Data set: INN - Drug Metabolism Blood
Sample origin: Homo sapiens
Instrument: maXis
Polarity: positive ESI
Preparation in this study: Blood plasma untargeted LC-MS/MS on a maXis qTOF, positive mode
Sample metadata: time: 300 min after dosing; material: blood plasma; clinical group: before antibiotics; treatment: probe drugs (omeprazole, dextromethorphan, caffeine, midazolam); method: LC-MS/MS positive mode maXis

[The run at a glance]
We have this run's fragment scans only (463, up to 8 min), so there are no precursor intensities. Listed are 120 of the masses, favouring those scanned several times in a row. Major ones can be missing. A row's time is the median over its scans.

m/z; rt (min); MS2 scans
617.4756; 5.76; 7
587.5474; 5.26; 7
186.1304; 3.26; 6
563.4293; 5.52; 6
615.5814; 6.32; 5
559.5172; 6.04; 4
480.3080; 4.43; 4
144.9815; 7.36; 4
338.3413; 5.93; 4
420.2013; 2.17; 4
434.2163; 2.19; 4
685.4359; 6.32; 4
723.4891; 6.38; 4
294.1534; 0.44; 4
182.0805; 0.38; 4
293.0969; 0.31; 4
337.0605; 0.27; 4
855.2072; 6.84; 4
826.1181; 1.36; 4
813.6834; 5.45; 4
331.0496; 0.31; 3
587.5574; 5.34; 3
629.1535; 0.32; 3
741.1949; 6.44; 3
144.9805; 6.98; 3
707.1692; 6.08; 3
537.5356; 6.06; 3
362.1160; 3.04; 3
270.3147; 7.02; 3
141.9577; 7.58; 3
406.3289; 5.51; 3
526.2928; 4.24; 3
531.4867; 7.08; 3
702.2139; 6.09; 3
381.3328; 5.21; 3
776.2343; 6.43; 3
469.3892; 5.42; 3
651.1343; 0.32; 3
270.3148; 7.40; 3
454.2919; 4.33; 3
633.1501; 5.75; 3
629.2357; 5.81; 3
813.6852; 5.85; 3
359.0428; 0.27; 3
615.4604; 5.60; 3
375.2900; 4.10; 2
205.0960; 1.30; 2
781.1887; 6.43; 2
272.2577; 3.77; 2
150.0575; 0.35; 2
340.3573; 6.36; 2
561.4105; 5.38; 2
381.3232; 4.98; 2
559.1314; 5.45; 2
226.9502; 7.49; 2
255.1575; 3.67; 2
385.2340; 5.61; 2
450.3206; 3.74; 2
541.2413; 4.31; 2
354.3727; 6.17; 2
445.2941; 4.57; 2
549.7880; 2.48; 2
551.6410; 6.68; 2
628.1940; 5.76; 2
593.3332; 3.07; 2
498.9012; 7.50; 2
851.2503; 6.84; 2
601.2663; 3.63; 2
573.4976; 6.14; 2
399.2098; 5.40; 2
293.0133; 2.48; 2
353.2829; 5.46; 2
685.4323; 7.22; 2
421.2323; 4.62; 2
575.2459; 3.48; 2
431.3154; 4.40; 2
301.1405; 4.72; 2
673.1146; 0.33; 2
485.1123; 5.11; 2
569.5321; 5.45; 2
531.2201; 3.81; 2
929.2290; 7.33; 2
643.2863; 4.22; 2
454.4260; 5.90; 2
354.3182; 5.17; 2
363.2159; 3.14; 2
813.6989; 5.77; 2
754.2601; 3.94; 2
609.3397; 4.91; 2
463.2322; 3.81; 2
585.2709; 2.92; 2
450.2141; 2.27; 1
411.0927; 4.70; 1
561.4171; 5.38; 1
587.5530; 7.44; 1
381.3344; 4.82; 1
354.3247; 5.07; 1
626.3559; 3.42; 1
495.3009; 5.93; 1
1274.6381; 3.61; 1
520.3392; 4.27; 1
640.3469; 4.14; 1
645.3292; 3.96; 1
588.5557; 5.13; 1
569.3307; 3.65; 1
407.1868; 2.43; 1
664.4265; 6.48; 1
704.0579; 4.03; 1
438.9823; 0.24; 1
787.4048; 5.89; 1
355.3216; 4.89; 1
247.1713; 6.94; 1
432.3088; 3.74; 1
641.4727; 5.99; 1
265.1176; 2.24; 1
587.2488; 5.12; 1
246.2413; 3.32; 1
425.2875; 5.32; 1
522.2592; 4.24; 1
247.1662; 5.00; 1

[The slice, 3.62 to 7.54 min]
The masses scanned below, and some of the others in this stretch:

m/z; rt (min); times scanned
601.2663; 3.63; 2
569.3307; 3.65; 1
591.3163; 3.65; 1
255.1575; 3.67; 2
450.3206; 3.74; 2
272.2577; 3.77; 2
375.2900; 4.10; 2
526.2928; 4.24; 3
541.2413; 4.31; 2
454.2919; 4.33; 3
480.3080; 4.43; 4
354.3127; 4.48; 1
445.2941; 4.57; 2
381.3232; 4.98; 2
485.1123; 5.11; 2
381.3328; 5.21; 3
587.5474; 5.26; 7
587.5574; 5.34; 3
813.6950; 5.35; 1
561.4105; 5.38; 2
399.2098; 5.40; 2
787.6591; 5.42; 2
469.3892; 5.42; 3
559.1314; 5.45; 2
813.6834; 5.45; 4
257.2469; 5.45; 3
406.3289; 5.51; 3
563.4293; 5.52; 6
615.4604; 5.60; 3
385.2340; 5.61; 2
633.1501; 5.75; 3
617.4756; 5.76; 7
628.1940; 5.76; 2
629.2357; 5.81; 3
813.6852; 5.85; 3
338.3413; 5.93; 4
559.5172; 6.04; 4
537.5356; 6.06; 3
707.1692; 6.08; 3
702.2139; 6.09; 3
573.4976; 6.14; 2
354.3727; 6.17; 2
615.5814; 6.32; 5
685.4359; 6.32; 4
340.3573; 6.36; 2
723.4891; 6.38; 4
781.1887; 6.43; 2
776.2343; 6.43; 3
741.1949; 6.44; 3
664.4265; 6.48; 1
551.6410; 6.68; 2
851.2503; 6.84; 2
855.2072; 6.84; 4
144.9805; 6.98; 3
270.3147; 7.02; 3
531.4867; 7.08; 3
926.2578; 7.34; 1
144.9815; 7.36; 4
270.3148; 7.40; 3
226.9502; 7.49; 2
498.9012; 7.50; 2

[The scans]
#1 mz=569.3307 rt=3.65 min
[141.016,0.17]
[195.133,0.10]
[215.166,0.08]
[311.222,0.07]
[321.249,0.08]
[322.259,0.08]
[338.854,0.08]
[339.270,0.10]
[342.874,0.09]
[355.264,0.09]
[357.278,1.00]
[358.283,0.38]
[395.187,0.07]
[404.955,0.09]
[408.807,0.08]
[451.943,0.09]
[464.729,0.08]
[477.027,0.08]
Tentatively CC(CCC(=O)O)C1CCC2C3C(O)CC4CC(OC5OC(C(=O)O)C(O)C(O)C5O)CCC4(C)C3CCC12C or a related isomer (C30H48O10, [M+H]+). Estimated probability 0.58. Class: Steroids and steroid derivatives.
Assigned peaks: m/z 395.187 C17H31O10+; m/z 357.278 C24H37O2+; m/z 355.264 C24H35O2+; m/z 339.270 C24H35O+; m/z 311.222 C18H31O4+; m/z 215.166 C12H23O3+

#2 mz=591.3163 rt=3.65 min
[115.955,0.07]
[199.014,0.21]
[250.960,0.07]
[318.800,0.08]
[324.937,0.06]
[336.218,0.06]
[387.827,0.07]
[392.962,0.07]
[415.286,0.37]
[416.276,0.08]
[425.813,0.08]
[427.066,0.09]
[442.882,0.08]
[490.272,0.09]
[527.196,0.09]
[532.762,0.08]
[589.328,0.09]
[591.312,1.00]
Elutes with scan 1, and together they fit one molecule, C30H48O10, as [M+H]+ there and [M+Na]+ here. That would make the ion C30H48NaO10+.

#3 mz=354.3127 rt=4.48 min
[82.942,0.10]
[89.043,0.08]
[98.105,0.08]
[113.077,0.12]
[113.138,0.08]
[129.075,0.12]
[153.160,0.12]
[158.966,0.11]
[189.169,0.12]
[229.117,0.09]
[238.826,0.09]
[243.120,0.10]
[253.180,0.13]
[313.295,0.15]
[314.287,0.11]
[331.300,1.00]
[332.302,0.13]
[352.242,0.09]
Ion formula probably C23H41NNa+. Another ion of the same compound would help confirm this. Much of the strong signal is not assigned to this ion.

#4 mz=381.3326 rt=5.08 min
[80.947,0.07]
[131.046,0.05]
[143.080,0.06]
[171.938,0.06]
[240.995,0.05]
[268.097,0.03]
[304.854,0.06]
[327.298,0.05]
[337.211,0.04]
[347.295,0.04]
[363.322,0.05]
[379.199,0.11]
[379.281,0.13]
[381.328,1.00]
Precursor loses H2O to 363.322, 3 H2O to 327.298.

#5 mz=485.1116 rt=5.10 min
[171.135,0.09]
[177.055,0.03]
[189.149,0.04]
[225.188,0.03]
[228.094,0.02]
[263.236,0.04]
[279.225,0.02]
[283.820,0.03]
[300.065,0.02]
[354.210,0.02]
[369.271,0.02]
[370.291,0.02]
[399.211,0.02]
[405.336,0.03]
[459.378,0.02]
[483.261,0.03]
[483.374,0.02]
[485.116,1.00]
Ion formula probably C23H21F3N2NaO3S+. Another ion of the same compound would help confirm this.

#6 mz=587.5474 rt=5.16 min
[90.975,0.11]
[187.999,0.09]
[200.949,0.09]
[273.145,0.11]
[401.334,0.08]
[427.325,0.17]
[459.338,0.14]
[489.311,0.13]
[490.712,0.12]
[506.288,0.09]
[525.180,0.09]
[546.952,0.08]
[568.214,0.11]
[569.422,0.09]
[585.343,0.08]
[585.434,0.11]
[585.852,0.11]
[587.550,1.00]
Ion formula probably C36H72N2NaO2+. Another ion of the same compound would help confirm this. Much of the strong signal is not assigned to this ion.

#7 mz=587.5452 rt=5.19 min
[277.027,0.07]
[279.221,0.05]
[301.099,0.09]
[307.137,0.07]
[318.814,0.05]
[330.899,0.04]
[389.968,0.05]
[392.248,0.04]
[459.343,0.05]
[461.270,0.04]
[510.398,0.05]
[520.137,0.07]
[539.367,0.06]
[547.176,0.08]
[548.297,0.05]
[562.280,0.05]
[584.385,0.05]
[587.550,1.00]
Ion formula probably C36H72N2NaO2+. Another ion of the same compound would help confirm this.

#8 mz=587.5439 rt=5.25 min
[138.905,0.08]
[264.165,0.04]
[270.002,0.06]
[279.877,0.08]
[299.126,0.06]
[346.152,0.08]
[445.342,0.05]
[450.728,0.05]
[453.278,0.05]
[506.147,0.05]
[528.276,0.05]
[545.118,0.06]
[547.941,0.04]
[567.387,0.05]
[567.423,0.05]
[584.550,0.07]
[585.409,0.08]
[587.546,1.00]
Ion formula probably C36H72N2NaO2+. Another ion of the same compound would help confirm this.

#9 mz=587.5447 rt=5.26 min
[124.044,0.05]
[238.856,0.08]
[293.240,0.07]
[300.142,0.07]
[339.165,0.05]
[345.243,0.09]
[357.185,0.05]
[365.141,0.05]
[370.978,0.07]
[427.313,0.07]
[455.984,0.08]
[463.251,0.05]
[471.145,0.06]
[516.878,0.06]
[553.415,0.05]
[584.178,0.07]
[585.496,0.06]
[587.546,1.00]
Ion formula probably C36H72N2NaO2+. Another ion of the same compound would help confirm this.

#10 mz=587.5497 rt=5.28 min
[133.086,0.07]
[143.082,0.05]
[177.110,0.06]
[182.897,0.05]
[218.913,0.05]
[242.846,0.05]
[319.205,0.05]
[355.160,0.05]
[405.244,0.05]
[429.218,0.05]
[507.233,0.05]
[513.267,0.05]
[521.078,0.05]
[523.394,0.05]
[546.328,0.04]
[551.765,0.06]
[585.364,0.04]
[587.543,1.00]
The ion is C36H72N2NaO2+. Another ion of the same compound would help confirm this.

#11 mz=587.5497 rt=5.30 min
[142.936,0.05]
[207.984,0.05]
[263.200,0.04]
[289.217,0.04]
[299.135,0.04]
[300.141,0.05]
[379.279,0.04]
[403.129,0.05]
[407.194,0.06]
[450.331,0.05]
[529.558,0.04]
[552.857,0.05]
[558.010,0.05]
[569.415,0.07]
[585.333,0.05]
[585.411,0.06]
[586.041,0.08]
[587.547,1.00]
The ion is C36H72N2NaO2+. Another ion of the same compound would help confirm this.

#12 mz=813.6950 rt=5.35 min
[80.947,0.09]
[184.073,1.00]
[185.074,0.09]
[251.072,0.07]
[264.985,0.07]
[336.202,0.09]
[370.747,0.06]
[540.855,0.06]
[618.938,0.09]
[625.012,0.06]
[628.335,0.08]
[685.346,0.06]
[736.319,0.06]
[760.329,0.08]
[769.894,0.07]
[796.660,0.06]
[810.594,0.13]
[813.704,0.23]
C47H94N2O6P+; most likely C47H93N2O6P as [M+H]+. No structure assigned. This scan alone may not settle the call. Estimated probability 0.84.
Assigned peaks: m/z 796.660 C47H91NO6P+ loss of NH3; m/z 184.073 C5H15NO4P+

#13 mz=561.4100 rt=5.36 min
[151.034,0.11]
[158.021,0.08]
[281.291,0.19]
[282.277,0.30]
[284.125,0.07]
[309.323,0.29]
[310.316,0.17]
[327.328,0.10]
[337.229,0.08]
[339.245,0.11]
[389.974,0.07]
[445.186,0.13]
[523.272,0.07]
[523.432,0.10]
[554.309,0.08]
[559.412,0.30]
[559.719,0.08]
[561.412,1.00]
Ion formula probably C32H58NaO6+. This scan alone may not settle the call.

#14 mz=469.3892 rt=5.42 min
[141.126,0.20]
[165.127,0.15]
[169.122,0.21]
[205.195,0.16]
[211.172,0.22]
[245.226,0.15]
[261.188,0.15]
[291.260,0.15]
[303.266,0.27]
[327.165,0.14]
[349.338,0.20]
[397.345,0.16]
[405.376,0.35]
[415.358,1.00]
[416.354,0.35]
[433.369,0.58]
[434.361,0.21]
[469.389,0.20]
Ion formula probably C28H53O5+. Estimated probability 0.78.
Assigned peaks: m/z 469.389 precursor; m/z 433.369 C28H49O3+ loss of 2 H2O; m/z 415.358 C28H47O2+ loss of 3 H2O; m/z 405.376 C27H49O2+ loss of CH2O2 + H2O; m/z 397.345 C28H45O+; m/z 245.226 C18H29+; m/z 205.195 C15H25+; m/z 169.122 C10H17O2+; m/z 165.127 C11H17O+; m/z 141.126 C9H17O+

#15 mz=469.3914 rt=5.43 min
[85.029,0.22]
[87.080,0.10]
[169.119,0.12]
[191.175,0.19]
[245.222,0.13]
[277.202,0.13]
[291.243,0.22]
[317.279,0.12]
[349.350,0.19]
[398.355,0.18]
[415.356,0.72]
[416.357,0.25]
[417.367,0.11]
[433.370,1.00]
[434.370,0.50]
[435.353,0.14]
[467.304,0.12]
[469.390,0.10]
Ion formula probably C28H53O5+. This scan alone may not settle the call. Estimated probability 0.77.
Assigned peaks: m/z 469.390 precursor; m/z 433.370 C28H49O3+ loss of 2 H2O; m/z 415.356 C28H47O2+ loss of 3 H2O; m/z 349.350 C24H45O+; m/z 277.202 C14H29O5+; m/z 87.080 C5H11O+; m/z 85.029 C4H5O2+

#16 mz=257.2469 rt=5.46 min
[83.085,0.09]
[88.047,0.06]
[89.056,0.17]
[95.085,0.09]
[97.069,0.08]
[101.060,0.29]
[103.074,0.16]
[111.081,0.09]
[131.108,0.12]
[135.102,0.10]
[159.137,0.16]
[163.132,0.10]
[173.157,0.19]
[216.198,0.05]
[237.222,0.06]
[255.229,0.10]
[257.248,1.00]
C16H33O2+; most likely C16H32O2 as [M+H]+. No structure assigned. Estimated probability 0.85.
Candidates for C16H32O2 [M+H]+, with the chance of each: Methyl pentadecanoate, CCCCCCCCCCCCCCC(=O)OC, p=0.32; Palmitic acid, CCCCCCCCCCCCCCCC(=O)O, p=0.17; Hexyl decanoate, CCCCCCCCCC(=O)OCCCCCC, p=0.05; Ethyl myristate, CCCCCCCCCCCCCC(=O)OCC, p=0.05; other, p=0.41
Assigned peaks: m/z 257.248 precursor; m/z 159.137 C9H19O2+ loss of C7H14; m/z 131.108 C7H15O2+; m/z 111.081 C7H11O+; m/z 103.074 C5H11O2+; m/z 101.060 C5H9O2+; m/z 95.085 C7H11+; m/z 83.085 C6H11+

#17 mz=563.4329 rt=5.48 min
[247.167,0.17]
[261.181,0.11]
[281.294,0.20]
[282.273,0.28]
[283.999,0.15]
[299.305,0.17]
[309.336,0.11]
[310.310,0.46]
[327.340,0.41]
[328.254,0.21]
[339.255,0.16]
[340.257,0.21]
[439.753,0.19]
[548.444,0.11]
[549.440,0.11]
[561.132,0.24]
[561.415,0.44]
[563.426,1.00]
Ion formula probably C32H60NaO6+. This scan alone may not settle the call.

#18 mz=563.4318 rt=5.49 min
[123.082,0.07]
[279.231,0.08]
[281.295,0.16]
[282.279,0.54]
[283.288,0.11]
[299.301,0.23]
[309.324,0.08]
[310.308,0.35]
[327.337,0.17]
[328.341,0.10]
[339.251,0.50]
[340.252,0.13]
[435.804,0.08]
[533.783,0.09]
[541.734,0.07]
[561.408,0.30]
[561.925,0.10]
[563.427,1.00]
Ion formula probably C32H60NaO6+. This scan alone may not settle the call.

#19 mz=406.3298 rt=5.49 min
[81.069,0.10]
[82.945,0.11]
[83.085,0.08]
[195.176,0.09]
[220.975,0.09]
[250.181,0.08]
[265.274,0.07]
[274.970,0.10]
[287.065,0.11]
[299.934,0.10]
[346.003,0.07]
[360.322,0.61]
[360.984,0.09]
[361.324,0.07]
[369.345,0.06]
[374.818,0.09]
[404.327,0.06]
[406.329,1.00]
Ion formula probably C25H44NO3+. This scan alone may not settle the call.

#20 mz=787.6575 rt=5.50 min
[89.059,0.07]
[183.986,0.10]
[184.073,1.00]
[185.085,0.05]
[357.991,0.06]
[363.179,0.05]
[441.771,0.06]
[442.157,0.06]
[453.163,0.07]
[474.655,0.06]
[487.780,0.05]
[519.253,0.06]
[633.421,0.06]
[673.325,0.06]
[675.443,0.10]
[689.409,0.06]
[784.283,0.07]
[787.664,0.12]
Probably SM 40:2;O2, C45H89N2O6P, as [M+H]+. The selected precursor is its M+2 isotope peak. Estimated probability 0.77.

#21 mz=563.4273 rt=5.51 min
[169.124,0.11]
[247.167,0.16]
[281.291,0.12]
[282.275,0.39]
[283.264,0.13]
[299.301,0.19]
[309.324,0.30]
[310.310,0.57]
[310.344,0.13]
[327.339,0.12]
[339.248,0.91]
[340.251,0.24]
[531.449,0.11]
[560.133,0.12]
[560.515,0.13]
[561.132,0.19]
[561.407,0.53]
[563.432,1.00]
Ion formula probably C32H60NaO6+. This scan alone may not settle the call.

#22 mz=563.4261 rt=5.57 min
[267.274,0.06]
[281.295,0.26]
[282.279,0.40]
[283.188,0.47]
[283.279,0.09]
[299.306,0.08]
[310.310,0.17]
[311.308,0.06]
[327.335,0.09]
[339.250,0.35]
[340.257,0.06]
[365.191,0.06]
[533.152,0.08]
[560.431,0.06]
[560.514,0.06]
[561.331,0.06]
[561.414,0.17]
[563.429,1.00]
Ion formula probably C32H60NaO6+. This scan alone may not settle the call.

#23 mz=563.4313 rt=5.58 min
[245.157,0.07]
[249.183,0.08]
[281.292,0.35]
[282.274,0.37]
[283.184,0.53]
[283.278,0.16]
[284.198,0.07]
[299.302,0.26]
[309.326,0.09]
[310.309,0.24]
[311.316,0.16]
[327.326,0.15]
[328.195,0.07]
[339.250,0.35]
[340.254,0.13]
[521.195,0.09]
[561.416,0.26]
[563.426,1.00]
Ion formula probably C32H60NaO6+. This scan alone may not settle the call.

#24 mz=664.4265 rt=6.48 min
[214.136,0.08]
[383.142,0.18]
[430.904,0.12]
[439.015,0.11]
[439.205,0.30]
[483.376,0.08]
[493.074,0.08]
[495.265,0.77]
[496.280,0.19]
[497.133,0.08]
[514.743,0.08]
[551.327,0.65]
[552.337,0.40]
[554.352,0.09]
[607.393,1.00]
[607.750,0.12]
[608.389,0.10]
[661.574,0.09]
Formula candidates: C33H62NO12+ 0.13.

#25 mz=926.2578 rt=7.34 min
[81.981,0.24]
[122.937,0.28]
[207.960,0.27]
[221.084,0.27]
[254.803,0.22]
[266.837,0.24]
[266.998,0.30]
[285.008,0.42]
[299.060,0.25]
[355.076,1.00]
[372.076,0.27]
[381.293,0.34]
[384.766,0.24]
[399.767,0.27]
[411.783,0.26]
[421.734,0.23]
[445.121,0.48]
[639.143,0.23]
Likely siloxane background ion. This scan alone may not settle the call. Estimated probability 0.83.

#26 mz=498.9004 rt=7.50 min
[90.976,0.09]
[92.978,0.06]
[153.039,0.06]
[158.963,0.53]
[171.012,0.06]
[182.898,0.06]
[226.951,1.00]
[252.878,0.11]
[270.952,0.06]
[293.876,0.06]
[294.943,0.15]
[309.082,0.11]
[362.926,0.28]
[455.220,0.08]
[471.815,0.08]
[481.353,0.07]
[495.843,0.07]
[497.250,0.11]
Likely salt cluster ion. Estimated probability 0.80.

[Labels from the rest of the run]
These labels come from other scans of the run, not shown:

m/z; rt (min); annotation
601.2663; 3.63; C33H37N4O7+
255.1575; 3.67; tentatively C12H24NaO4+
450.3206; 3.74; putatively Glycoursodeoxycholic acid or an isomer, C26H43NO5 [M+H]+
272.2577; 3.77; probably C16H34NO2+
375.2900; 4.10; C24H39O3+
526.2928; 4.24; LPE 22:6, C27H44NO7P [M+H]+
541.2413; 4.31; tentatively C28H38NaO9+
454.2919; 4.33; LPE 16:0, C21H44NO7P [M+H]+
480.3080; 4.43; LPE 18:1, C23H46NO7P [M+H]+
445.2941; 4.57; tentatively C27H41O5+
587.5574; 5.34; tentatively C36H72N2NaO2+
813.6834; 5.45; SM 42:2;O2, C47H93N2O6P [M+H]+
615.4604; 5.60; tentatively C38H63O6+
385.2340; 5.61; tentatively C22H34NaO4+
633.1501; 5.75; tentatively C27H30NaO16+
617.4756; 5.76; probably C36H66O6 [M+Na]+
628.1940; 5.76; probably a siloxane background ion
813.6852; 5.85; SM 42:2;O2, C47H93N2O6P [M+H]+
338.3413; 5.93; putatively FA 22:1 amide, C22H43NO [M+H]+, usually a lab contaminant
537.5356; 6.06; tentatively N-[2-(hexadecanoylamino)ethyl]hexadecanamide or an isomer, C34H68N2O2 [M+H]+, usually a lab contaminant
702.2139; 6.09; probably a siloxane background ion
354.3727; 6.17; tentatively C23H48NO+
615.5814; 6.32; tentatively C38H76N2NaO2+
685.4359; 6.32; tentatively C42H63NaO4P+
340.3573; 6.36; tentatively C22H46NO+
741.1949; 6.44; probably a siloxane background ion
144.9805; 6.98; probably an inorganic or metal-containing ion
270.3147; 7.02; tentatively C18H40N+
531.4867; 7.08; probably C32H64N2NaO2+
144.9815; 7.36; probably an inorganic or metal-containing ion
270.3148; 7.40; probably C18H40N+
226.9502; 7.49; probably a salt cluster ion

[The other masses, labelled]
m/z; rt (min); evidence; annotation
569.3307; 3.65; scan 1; tentatively CC(CCC(=O)O)C1CCC2C3C(O)CC4CC(OC5OC(C(=O)O)C(O)C(O)C5O)CCC4(C)C3CCC12C or an isomer, C30H48O10 [M+H]+
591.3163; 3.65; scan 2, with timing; probably [M+Na]+ of the molecule that gives 569.3307 (C30H48O10)
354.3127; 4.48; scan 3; tentatively C23H41NNa+ (the spectrum may be mixed)
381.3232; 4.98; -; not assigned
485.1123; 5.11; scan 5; tentatively C23H21F3N2NaO3S+
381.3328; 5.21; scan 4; not assigned
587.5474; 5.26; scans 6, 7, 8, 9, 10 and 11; tentatively C36H72N2NaO2+ (the spectrum may be mixed)
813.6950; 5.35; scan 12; probably C47H93N2O6P [M+H]+
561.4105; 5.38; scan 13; tentatively C32H58NaO6+
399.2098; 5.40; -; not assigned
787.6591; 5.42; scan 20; perhaps an isotope peak of C45H90N2O6P+
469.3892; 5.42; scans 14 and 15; tentatively C28H53O5+
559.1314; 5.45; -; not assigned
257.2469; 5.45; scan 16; probably C16H32O2 [M+H]+
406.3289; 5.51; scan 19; tentatively C25H44NO3+
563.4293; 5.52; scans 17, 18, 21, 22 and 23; tentatively C32H60NaO6+
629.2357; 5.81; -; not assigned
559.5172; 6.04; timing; probably [M+Na]+ of the molecule that gives 537.5356 (tentatively N-[2-(hexadecanoylamino)ethyl]hexadecanamide or an isomer), usually a lab contaminant
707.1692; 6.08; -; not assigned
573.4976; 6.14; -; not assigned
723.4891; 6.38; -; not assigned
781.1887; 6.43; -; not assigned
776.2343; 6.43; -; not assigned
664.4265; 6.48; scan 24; not assigned
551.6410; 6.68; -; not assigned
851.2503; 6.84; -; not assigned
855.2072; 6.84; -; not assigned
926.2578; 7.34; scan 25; probably a siloxane background ion
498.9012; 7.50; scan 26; probably a salt cluster ion

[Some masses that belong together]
- At 3.65 min, 2 masses probably come from one molecule, tentatively CC(CCC(=O)O)C1CCC2C3C(O)CC4CC(OC5OC(C(=O)O)C(O)C(O)C5O)CCC4(C)C3CCC12C or an isomer (C30H48O10): 569.3307 [M+H]+ and 591.3163 [M+Na]+.
- At 6.06 min, 2 masses probably come from one molecule, tentatively N-[2-(hexadecanoylamino)ethyl]hexadecanamide or an isomer (C34H68N2O2), usually a lab contaminant: 537.5356 [M+H]+ and 559.5172 [M+Na]+.